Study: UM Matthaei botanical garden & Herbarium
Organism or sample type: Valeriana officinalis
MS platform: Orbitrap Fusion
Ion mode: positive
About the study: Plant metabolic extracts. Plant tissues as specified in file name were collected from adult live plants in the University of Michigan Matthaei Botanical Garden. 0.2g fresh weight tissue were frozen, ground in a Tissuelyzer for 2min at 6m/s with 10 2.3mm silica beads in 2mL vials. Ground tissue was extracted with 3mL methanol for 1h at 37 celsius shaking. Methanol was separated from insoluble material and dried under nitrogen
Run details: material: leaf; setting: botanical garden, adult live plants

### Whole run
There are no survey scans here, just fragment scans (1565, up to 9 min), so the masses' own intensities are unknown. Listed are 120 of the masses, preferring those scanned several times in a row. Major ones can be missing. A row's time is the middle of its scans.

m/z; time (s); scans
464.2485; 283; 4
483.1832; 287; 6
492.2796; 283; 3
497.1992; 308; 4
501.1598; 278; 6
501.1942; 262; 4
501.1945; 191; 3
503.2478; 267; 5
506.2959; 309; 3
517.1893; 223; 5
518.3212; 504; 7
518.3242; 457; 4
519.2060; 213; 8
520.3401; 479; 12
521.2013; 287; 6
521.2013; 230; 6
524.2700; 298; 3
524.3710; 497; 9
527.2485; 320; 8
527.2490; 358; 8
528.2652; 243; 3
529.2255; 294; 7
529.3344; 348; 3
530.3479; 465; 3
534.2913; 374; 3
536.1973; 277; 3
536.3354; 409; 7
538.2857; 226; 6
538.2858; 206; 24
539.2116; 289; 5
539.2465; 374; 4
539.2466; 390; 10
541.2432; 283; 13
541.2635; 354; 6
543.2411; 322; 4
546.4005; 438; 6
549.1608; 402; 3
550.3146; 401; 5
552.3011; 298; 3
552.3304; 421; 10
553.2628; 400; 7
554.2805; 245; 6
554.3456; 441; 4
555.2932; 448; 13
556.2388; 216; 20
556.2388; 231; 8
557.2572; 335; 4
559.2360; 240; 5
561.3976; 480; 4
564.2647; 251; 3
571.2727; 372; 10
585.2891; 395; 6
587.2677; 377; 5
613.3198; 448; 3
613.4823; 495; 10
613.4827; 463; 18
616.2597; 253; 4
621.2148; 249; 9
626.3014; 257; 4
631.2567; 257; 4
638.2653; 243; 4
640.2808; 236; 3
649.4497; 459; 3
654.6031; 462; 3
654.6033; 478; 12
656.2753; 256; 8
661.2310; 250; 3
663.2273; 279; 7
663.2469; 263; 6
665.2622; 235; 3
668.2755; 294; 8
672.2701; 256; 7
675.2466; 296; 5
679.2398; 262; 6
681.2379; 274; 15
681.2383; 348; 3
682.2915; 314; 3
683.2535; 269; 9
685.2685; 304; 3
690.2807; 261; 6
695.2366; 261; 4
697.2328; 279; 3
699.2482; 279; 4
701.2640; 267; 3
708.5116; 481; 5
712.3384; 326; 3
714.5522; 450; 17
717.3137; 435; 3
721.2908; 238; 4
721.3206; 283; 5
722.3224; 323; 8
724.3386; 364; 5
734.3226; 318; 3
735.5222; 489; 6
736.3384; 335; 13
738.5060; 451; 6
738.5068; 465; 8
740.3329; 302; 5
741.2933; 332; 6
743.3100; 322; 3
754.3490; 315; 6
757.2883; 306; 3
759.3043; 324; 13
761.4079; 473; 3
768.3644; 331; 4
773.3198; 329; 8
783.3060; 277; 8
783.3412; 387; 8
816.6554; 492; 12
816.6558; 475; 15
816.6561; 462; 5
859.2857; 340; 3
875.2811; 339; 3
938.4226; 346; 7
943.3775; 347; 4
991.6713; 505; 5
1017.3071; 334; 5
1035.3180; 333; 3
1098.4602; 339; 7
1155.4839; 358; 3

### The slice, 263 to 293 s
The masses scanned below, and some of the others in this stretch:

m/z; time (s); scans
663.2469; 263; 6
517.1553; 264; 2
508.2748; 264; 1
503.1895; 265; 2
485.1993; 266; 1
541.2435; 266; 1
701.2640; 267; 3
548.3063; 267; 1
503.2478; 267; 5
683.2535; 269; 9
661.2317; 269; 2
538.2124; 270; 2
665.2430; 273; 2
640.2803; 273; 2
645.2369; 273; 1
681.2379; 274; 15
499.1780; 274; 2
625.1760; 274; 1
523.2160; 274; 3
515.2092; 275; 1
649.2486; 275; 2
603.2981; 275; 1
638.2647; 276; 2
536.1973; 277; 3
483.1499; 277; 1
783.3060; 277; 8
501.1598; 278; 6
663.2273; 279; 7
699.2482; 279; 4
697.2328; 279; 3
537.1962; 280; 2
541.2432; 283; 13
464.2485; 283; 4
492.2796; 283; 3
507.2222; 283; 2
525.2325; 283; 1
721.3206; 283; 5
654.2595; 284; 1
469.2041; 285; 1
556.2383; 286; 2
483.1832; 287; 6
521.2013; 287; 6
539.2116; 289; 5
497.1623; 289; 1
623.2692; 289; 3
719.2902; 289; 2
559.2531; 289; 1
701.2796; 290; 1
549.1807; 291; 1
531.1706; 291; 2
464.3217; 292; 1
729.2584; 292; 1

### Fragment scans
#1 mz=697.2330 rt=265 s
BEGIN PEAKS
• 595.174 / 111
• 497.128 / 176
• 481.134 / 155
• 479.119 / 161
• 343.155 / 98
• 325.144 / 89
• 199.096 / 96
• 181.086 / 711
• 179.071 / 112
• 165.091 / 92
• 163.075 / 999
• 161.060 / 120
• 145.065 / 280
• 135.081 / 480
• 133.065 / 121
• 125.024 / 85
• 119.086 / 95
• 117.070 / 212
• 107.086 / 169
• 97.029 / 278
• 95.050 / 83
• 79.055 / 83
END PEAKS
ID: Ion formula probably C32H41O17+.
Fragment ions: 79.055: C6H7+; 95.050: C6H7O+; 97.029: C5H5O2+; 107.086: C8H11+; 117.070: C9H9+; 119.086: C9H11+; 125.024: C6H5O3+; 133.065: C9H9O+; 135.081: C9H11O+; 145.065: C10H9O+; 161.060: C10H9O2+; 163.075: C10H11O2+; 165.091: C10H13O2+; 179.071: C10H11O3+; 181.086: C10H13O3+; 325.144: C20H21O4+; 343.155: C20H23O5+; 479.119: C22H23O12+; 481.134: C22H25O12+

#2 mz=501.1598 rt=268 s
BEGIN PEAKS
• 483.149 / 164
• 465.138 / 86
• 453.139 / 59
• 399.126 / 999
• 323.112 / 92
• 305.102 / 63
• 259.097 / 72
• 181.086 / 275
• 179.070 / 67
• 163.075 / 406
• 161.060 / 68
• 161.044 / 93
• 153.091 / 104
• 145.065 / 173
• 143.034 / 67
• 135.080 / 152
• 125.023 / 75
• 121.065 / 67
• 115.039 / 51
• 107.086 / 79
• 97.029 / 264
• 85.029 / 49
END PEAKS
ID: Composition C22H29O13+; not identified further.
Fragment ions: 85.029: C4H5O2+; 97.029: C5H5O2+; 107.086: C8H11+; 115.039: C5H7O3+; 121.065: C8H9O+; 125.023: C6H5O3+; 135.080: C9H11O+; 143.034: C6H7O4+; 145.065: C10H9O+; 153.091: C9H13O2+; 161.044: C6H9O5+; 161.060: C10H9O2+; 163.075: C10H11O2+; 179.070: C10H11O3+; 181.086: C10H13O3+; 259.097: C15H15O4+

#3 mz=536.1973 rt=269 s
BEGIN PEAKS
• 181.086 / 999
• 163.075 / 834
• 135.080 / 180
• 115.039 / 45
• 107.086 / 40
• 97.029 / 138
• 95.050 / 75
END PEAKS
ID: C22H34NO14+; most likely C22H30O14 as [M+NH4]+. No structure assigned.
Fragment ions: 95.050: C6H7O+; 97.029: C5H5O2+; 107.086: C8H11+; 115.039: C5H7O3+; 135.080: C9H11O+; 163.075: C10H11O2+; 181.086: C10H13O3+

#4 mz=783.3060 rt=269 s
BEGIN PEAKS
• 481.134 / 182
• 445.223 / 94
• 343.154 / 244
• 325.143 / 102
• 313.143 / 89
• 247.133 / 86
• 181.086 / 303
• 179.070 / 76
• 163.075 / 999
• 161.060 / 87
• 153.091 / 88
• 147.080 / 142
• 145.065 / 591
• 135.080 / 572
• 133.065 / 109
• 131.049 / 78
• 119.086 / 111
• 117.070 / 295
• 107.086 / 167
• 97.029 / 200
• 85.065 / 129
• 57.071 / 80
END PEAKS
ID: Composition C37H51O18+; not identified further.
Fragment ions: 57.071: C4H9+; 85.065: C5H9O+; 97.029: C5H5O2+; 107.086: C8H11+; 117.070: C9H9+; 119.086: C9H11+; 131.049: C9H7O+; 133.065: C9H9O+; 135.080: C9H11O+; 145.065: C10H9O+; 147.080: C10H11O+; 153.091: C9H13O2+; 161.060: C10H9O2+; 163.075: C10H11O2+; 179.070: C10H11O3+; 181.086: C10H13O3+; 247.133: C15H19O3+; 445.223: C25H33O7+

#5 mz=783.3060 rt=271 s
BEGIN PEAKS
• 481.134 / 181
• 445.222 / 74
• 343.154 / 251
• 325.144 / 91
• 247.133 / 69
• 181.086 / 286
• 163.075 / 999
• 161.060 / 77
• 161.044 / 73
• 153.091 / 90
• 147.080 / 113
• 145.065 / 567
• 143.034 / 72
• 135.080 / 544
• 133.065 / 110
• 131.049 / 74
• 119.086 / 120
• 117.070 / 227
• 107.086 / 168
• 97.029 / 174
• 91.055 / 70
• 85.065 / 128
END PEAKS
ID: Composition C37H51O18+; not identified further.
Fragment ions: 85.065: C5H9O+; 91.055: C7H7+; 97.029: C5H5O2+; 107.086: C8H11+; 117.070: C9H9+; 119.086: C9H11+; 131.049: C9H7O+; 133.065: C9H9O+; 135.080: C9H11O+; 143.034: C6H7O4+; 145.065: C10H9O+; 147.080: C10H11O+; 153.091: C9H13O2+; 161.044: C6H9O5+; 161.060: C10H9O2+; 163.075: C10H11O2+; 181.086: C10H13O3+; 247.133: C15H19O3+; 325.144: C20H21O4+; 445.222: C25H33O7+; 481.134: C22H25O12+

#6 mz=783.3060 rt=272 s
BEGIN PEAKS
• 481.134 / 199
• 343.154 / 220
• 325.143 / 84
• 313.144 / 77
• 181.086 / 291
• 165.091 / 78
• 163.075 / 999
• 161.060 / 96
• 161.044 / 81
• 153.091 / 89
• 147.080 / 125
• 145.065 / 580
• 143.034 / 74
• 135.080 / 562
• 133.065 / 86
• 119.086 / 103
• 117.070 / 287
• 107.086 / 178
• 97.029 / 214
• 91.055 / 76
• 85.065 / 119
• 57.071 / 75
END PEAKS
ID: Composition C37H51O18+; not identified further.
Fragment ions: 57.071: C4H9+; 85.065: C5H9O+; 91.055: C7H7+; 97.029: C5H5O2+; 107.086: C8H11+; 117.070: C9H9+; 119.086: C9H11+; 133.065: C9H9O+; 135.080: C9H11O+; 143.034: C6H7O4+; 145.065: C10H9O+; 147.080: C10H11O+; 153.091: C9H13O2+; 161.044: C6H9O5+; 161.060: C10H9O2+; 163.075: C10H11O2+; 165.091: C10H13O2+; 181.086: C10H13O3+; 313.144: C19H21O4+; 343.154: C20H23O5+; 481.134: C22H25O12+

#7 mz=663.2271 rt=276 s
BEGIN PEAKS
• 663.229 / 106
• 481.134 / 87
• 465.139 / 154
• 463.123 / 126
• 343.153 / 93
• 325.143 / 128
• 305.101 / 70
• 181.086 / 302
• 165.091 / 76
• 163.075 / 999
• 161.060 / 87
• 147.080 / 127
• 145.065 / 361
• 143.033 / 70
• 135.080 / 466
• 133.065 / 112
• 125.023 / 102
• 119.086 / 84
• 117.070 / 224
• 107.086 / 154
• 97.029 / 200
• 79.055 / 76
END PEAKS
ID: Ion formula probably C32H39O15+. Another ion of the same compound would help confirm this.
Fragment ions: 79.055: C6H7+; 97.029: C5H5O2+; 107.086: C8H11+; 117.070: C9H9+; 119.086: C9H11+; 125.023: C6H5O3+; 133.065: C9H9O+; 135.080: C9H11O+; 145.065: C10H9O+; 147.080: C10H11O+; 161.060: C10H9O2+; 163.075: C10H11O2+; 165.091: C10H13O2+; 181.086: C10H13O3+; 481.134: C22H25O12+; 663.229: C32H39O15+ precursor

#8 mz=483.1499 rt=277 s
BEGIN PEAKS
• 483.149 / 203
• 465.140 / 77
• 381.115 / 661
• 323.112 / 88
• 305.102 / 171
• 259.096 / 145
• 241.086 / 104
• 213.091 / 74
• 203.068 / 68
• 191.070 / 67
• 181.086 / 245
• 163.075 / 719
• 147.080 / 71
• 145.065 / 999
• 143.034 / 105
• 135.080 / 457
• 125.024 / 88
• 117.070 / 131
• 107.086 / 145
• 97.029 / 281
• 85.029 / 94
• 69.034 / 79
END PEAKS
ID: Ion formula probably C22H27O12+. Possibly formed in the source.
Fragment ions: 69.034: C4H5O+; 85.029: C4H5O2+; 97.029: C5H5O2+; 107.086: C8H11+; 117.070: C9H9+; 125.024: C6H5O3+; 135.080: C9H11O+; 143.034: C6H7O4+; 145.065: C10H9O+; 147.080: C10H11O+; 163.075: C10H11O2+; 181.086: C10H13O3+; 213.091: C14H13O2+; 241.086: C15H13O3+; 305.102: C16H17O6+; 323.112: C16H19O7+; 465.140: C22H25O11+ (loss of H2O); 483.149: C22H27O12+ precursor

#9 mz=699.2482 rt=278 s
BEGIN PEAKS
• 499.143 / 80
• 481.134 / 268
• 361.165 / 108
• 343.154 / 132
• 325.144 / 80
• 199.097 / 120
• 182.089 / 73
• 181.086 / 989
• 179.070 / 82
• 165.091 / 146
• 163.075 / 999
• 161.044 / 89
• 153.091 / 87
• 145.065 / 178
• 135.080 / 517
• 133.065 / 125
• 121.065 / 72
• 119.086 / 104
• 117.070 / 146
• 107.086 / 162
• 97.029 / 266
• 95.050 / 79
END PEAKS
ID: Ion formula probably C32H43O17+.
Fragment ions: 95.050: C6H7O+; 97.029: C5H5O2+; 107.086: C8H11+; 117.070: C9H9+; 119.086: C9H11+; 121.065: C8H9O+; 133.065: C9H9O+; 135.080: C9H11O+; 145.065: C10H9O+; 153.091: C9H13O2+; 161.044: C6H9O5+; 163.075: C10H11O2+; 165.091: C10H13O2+; 179.070: C10H11O3+; 181.086: C10H13O3+; 199.097: C10H15O4+; 325.144: C20H21O4+; 361.165: C20H25O6+; 481.134: C22H25O12+

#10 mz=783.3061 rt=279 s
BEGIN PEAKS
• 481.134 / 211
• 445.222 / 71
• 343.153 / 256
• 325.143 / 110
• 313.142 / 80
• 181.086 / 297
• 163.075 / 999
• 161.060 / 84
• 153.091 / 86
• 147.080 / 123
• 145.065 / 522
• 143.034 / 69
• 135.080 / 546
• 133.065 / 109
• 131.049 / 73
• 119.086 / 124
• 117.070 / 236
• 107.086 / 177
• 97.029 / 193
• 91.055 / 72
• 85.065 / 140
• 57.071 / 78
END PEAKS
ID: Composition C37H51O18+; not identified further.
Fragment ions: 57.071: C4H9+; 85.065: C5H9O+; 91.055: C7H7+; 97.029: C5H5O2+; 107.086: C8H11+; 117.070: C9H9+; 119.086: C9H11+; 131.049: C9H7O+; 133.065: C9H9O+; 135.080: C9H11O+; 143.034: C6H7O4+; 145.065: C10H9O+; 147.080: C10H11O+; 153.091: C9H13O2+; 161.060: C10H9O2+; 163.075: C10H11O2+; 181.086: C10H13O3+; 325.143: C20H21O4+; 481.134: C22H25O12+

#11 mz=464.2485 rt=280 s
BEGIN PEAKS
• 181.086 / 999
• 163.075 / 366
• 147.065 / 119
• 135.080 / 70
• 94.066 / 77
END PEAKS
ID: C21H38NO10+; most likely C21H34O10 as [M+NH4]+. No structure assigned.
Possible structures for C21H34O10 [M+NH4]+ (probability): 9% CC(C)CC(=O)OC1OC=C(COC2OC(CO)CC(O)C2O)C2CC(O)C(CO)C12 (in silico); 5% CC(C)CC(=O)OC1OC=C(COC2CC(O)C(O)C(CO)O2)C2CC(O)C(CO)C12; 86% not listed
Fragment ions: 135.080: C9H11O+; 147.065: C6H11O4+; 163.075: C10H11O2+; 181.086: C10H13O3+

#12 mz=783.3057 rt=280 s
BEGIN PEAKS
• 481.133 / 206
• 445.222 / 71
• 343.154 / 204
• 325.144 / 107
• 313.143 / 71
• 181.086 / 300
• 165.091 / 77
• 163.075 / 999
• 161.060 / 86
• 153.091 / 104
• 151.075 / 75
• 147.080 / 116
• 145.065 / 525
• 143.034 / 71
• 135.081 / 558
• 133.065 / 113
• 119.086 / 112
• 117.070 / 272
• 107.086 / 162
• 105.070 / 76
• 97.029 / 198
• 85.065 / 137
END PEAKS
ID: Composition C37H51O18+; not identified further.
Fragment ions: 85.065: C5H9O+; 97.029: C5H5O2+; 105.070: C8H9+; 107.086: C8H11+; 117.070: C9H9+; 119.086: C9H11+; 133.065: C9H9O+; 135.081: C9H11O+; 143.034: C6H7O4+; 145.065: C10H9O+; 147.080: C10H11O+; 151.075: C9H11O2+; 153.091: C9H13O2+; 161.060: C10H9O2+; 163.075: C10H11O2+; 165.091: C10H13O2+; 181.086: C10H13O3+; 313.143: C19H21O4+; 325.144: C20H21O4+; 445.222: C25H33O7+

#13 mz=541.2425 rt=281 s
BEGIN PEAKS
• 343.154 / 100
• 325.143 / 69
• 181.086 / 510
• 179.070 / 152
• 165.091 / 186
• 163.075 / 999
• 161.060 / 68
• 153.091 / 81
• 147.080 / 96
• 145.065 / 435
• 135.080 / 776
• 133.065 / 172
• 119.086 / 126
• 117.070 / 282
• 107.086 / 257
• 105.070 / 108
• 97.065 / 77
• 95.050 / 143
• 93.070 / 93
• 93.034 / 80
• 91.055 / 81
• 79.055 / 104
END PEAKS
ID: Ion formula probably C30H37O9+.
Fragment ions: 79.055: C6H7+; 91.055: C7H7+; 93.034: C6H5O+; 93.070: C7H9+; 95.050: C6H7O+; 97.065: C6H9O+; 105.070: C8H9+; 107.086: C8H11+; 117.070: C9H9+; 119.086: C9H11+; 133.065: C9H9O+; 135.080: C9H11O+; 145.065: C10H9O+; 147.080: C10H11O+; 153.091: C9H13O2+; 161.060: C10H9O2+; 163.075: C10H11O2+; 165.091: C10H13O2+; 179.070: C10H11O3+; 181.086: C10H13O3+

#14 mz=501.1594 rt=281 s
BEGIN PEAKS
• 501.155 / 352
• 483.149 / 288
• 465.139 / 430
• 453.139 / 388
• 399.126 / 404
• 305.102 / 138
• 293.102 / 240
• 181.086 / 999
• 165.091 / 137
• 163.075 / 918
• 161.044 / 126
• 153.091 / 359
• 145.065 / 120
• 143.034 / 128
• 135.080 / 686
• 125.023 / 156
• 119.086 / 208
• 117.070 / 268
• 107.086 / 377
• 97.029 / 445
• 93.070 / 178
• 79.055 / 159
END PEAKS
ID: Composition C22H29O13+; not identified further.
Fragment ions: 79.055: C6H7+; 93.070: C7H9+; 97.029: C5H5O2+; 107.086: C8H11+; 117.070: C9H9+; 119.086: C9H11+; 125.023: C6H5O3+; 135.080: C9H11O+; 143.034: C6H7O4+; 145.065: C10H9O+; 153.091: C9H13O2+; 161.044: C6H9O5+; 163.075: C10H11O2+; 165.091: C10H13O2+; 181.086: C10H13O3+; 293.102: C15H17O6+; 305.102: C16H17O6+

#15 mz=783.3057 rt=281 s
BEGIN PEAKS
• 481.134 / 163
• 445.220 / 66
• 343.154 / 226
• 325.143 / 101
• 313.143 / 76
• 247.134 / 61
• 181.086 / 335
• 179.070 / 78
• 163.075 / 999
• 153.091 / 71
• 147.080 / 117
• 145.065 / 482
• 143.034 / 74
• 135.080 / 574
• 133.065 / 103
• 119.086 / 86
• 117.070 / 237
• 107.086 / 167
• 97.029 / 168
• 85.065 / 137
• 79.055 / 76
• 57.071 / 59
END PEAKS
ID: Composition C37H51O18+; not identified further.
Fragment ions: 57.071: C4H9+; 79.055: C6H7+; 85.065: C5H9O+; 97.029: C5H5O2+; 107.086: C8H11+; 117.070: C9H9+; 119.086: C9H11+; 133.065: C9H9O+; 135.080: C9H11O+; 143.034: C6H7O4+; 145.065: C10H9O+; 147.080: C10H11O+; 153.091: C9H13O2+; 163.075: C10H11O2+; 179.070: C10H11O3+; 181.086: C10H13O3+; 247.134: C15H19O3+; 343.154: C20H23O5+; 481.134: C22H25O12+

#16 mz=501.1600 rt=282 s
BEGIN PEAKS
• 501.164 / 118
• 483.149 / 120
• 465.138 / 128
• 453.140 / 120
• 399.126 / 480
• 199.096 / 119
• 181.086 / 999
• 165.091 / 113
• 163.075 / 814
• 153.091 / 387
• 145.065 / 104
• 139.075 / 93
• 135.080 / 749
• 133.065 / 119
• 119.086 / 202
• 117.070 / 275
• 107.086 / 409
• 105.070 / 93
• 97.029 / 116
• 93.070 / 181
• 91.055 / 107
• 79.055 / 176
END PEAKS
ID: Composition C22H29O13+; not identified further.
Fragment ions: 79.055: C6H7+; 91.055: C7H7+; 93.070: C7H9+; 97.029: C5H5O2+; 105.070: C8H9+; 107.086: C8H11+; 117.070: C9H9+; 119.086: C9H11+; 133.065: C9H9O+; 135.080: C9H11O+; 139.075: C8H11O2+; 145.065: C10H9O+; 153.091: C9H13O2+; 163.075: C10H11O2+; 165.091: C10H13O2+; 181.086: C10H13O3+; 199.096: C10H15O4+; 453.140: C21H25O11+ (loss of CH4O2); 501.164: C22H29O13+ precursor

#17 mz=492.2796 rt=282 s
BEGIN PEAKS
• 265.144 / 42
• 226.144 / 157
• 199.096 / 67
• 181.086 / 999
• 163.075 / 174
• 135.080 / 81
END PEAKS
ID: Ion formula probably C23H42NO10+.
Fragment ions: 135.080: C9H11O+; 163.075: C10H11O2+; 181.086: C10H13O3+; 199.096: C10H15O4+; 226.144: C12H20NO3+; 265.144: C15H21O4+

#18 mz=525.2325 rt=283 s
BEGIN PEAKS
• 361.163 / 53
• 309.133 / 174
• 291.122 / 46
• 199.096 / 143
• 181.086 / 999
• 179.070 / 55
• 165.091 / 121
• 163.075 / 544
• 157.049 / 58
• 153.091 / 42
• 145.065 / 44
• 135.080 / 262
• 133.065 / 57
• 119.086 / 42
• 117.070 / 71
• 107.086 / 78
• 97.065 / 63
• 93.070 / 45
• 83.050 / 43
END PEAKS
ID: Composition C26H37O11+; not identified further. Likely class: Prenol lipids.
Fragment ions: 83.050: C5H7O+; 93.070: C7H9+; 97.065: C6H9O+; 107.086: C8H11+; 117.070: C9H9+; 119.086: C9H11+; 133.065: C9H9O+; 135.080: C9H11O+; 145.065: C10H9O+; 153.091: C9H13O2+; 157.049: C7H9O4+; 163.075: C10H11O2+; 165.091: C10H13O2+; 179.070: C10H11O3+; 181.086: C10H13O3+; 199.096: C10H15O4+

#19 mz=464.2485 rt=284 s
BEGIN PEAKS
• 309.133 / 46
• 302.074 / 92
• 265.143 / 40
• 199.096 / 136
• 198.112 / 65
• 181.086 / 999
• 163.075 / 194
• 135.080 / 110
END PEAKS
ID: C21H38NO10+; most likely C21H34O10 as [M+NH4]+. No structure assigned. Likely class: Prenol lipids.
Possible structures for C21H34O10 [M+NH4]+ (probability): 9% CC(C)CC(=O)OC1OC=C(COC2OC(CO)CC(O)C2O)C2CC(O)C(CO)C12 (in silico); 5% CC(C)CC(=O)OC1OC=C(COC2CC(O)C(O)C(CO)O2)C2CC(O)C(CO)C12; 86% not listed
Fragment ions: 135.080: C9H11O+; 163.075: C10H11O2+; 181.086: C10H13O3+; 198.112: C10H16NO3+; 199.096: C10H15O4+

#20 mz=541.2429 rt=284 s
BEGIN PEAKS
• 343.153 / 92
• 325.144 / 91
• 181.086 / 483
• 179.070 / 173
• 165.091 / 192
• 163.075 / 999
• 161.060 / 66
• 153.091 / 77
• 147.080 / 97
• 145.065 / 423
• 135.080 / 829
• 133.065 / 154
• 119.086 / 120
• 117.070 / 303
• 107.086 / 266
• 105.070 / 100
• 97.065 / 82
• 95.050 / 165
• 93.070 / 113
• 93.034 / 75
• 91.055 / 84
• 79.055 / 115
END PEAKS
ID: Ion formula probably C30H37O9+.
Fragment ions: 79.055: C6H7+; 91.055: C7H7+; 93.034: C6H5O+; 93.070: C7H9+; 95.050: C6H7O+; 97.065: C6H9O+; 105.070: C8H9+; 107.086: C8H11+; 117.070: C9H9+; 119.086: C9H11+; 133.065: C9H9O+; 135.080: C9H11O+; 145.065: C10H9O+; 147.080: C10H11O+; 153.091: C9H13O2+; 161.060: C10H9O2+; 163.075: C10H11O2+; 165.091: C10H13O2+; 179.070: C10H11O3+; 181.086: C10H13O3+; 325.144: C20H21O4+

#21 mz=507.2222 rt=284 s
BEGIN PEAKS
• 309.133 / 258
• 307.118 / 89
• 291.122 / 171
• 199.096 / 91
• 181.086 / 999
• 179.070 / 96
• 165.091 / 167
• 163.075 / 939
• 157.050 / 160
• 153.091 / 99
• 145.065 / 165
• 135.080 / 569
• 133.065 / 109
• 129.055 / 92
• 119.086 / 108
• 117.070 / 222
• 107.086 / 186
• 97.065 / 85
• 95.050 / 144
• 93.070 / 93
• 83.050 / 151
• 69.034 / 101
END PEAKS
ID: Composition C26H35O10+; not identified further.
Fragment ions: 69.034: C4H5O+; 83.050: C5H7O+; 93.070: C7H9+; 95.050: C6H7O+; 97.065: C6H9O+; 107.086: C8H11+; 117.070: C9H9+; 119.086: C9H11+; 129.055: C6H9O3+; 133.065: C9H9O+; 135.080: C9H11O+; 145.065: C10H9O+; 153.091: C9H13O2+; 157.050: C7H9O4+; 163.075: C10H11O2+; 165.091: C10H13O2+; 179.070: C10H11O3+; 181.086: C10H13O3+; 199.096: C10H15O4+; 307.118: C16H19O6+; 309.133: C16H21O6+

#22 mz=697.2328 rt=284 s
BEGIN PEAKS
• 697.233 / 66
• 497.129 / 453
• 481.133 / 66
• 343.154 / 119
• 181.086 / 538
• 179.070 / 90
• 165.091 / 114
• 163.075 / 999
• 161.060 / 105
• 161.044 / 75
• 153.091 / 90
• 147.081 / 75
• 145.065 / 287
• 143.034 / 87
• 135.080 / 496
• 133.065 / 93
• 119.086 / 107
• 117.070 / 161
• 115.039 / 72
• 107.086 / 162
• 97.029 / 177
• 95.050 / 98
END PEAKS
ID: Ion formula probably C32H41O17+.
Fragment ions: 95.050: C6H7O+; 97.029: C5H5O2+; 107.086: C8H11+; 115.039: C5H7O3+; 117.070: C9H9+; 119.086: C9H11+; 133.065: C9H9O+; 135.080: C9H11O+; 143.034: C6H7O4+; 145.065: C10H9O+; 147.081: C10H11O+; 153.091: C9H13O2+; 161.044: C6H9O5+; 161.060: C10H9O2+; 163.075: C10H11O2+; 165.091: C10H13O2+; 179.070: C10H11O3+; 181.086: C10H13O3+; 497.129: C22H25O13+; 697.233: C32H41O17+ precursor

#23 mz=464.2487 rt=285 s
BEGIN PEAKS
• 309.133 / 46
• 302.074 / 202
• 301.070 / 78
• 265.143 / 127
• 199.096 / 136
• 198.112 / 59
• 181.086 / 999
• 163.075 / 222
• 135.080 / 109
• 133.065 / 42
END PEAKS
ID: C21H38NO10+; most likely C21H34O10 as [M+NH4]+. No structure assigned.
Possible structures for C21H34O10 [M+NH4]+ (probability): 9% CC(C)CC(=O)OC1OC=C(COC2OC(CO)CC(O)C2O)C2CC(O)C(CO)C12 (in silico); 5% CC(C)CC(=O)OC1OC=C(COC2CC(O)C(O)C(CO)O2)C2CC(O)C(CO)C12; 86% not listed
Fragment ions: 133.065: C9H9O+; 135.080: C9H11O+; 163.075: C10H11O2+; 181.086: C10H13O3+; 198.112: C10H16NO3+; 199.096: C10H15O4+

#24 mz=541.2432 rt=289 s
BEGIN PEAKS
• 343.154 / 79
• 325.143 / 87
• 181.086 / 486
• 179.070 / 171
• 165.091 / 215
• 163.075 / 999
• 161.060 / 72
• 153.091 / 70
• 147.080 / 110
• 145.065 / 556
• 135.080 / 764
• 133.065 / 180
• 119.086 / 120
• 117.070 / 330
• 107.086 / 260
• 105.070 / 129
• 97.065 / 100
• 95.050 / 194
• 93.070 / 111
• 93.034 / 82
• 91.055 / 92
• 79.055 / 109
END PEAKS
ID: Ion formula probably C30H37O9+.
Fragment ions: 79.055: C6H7+; 91.055: C7H7+; 93.034: C6H5O+; 93.070: C7H9+; 95.050: C6H7O+; 97.065: C6H9O+; 105.070: C8H9+; 107.086: C8H11+; 117.070: C9H9+; 119.086: C9H11+; 133.065: C9H9O+; 135.080: C9H11O+; 145.065: C10H9O+; 147.080: C10H11O+; 153.091: C9H13O2+; 161.060: C10H9O2+; 163.075: C10H11O2+; 165.091: C10H13O2+; 179.070: C10H11O3+; 181.086: C10H13O3+; 343.154: C20H23O5+

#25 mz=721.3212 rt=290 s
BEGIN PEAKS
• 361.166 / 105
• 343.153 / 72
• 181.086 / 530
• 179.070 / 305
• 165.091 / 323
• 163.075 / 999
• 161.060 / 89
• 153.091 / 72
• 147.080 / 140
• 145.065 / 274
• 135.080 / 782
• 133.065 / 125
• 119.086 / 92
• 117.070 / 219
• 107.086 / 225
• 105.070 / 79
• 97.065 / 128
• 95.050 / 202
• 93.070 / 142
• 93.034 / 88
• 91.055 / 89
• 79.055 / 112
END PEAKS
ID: Low-mass fragments fit 119.086 C9H11+, 117.070 C9H9+, 107.086 C8H11+, 105.070 C8H9+, 97.065 C6H9O+, 95.050 C6H7O+, 93.070 C7H9+, 93.034 C6H5O+, 91.055 C7H7+, 79.055 C6H7+.

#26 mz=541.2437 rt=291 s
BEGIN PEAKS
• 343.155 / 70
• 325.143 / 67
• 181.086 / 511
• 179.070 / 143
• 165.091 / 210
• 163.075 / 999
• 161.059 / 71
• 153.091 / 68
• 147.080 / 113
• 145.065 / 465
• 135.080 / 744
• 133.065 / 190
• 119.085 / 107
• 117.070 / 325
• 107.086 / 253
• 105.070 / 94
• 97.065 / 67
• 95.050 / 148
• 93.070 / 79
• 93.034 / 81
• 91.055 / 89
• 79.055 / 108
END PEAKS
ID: Ion formula probably C30H37O9+.
Fragment ions: 79.055: C6H7+; 91.055: C7H7+; 93.034: C6H5O+; 93.070: C7H9+; 95.050: C6H7O+; 97.065: C6H9O+; 105.070: C8H9+; 107.086: C8H11+; 117.070: C9H9+; 119.085: C9H11+; 133.065: C9H9O+; 135.080: C9H11O+; 145.065: C10H9O+; 147.080: C10H11O+; 153.091: C9H13O2+; 163.075: C10H11O2+; 165.091: C10H13O2+; 179.070: C10H11O3+; 181.086: C10H13O3+; 343.155: C20H23O5+

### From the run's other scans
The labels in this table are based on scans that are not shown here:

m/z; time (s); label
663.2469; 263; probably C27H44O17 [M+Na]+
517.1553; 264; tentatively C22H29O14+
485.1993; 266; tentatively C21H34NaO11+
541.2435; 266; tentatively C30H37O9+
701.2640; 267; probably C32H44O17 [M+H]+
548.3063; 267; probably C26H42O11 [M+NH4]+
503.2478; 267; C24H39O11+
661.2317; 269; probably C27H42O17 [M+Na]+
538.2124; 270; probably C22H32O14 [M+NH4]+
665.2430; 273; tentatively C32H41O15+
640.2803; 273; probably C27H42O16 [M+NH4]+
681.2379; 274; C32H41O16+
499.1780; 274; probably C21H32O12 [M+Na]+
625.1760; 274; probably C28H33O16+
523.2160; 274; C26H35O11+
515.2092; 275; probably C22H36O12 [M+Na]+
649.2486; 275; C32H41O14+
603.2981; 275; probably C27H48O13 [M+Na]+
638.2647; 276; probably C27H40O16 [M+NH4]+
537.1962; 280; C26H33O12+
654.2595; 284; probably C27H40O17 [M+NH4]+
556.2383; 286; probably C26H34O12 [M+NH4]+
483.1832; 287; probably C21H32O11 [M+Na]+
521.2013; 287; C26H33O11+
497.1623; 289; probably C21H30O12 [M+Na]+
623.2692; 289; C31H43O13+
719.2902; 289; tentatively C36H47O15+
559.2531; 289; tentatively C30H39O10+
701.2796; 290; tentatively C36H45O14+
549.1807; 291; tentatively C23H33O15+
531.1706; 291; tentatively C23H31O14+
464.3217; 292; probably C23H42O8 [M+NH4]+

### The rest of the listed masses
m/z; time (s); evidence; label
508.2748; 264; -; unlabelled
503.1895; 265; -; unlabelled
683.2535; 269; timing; probably [M+H-H2O]+ of the molecule that gives 701.2640 (C32H44O17)
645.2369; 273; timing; probably [M+Na]+ of the molecule that gives 640.2803 (C27H42O16)
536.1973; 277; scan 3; probably C22H30O14 [M+NH4]+
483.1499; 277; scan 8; tentatively C22H27O12+
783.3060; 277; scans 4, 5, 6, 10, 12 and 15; C37H51O18+
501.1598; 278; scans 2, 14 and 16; C22H29O13+
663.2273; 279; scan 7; tentatively C32H39O15+
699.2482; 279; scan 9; tentatively C32H43O17+
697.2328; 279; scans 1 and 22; tentatively C32H41O17+
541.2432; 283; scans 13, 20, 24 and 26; tentatively C30H37O9+
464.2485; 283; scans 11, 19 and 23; probably C21H34O10 [M+NH4]+
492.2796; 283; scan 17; tentatively C23H42NO10+
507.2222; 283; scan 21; C26H35O10+
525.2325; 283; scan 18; C26H37O11+
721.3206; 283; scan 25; unlabelled
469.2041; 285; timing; probably [M+Na]+ of the molecule that gives 464.2485 (C21H34O10)
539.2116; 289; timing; probably [M+H]+ of the molecule that gives 556.2383 (C26H34O12)
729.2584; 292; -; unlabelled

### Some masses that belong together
- At 267 s, 2 masses probably come from one molecule, C32H44O17: 701.2640 [M+H]+ and 683.2535 [M+H-H2O]+.
- At 273 s, 2 masses probably come from one molecule, C27H42O16: 640.2803 [M+NH4]+ and 645.2369 [M+Na]+.
- At 283 s, 2 masses probably come from one molecule, C21H34O10: 464.2485 [M+NH4]+ and 469.2041 [M+Na]+.
- At 286 s, 2 masses probably come from one molecule, C26H34O12: 556.2383 [M+NH4]+ and 539.2116 [M+H]+.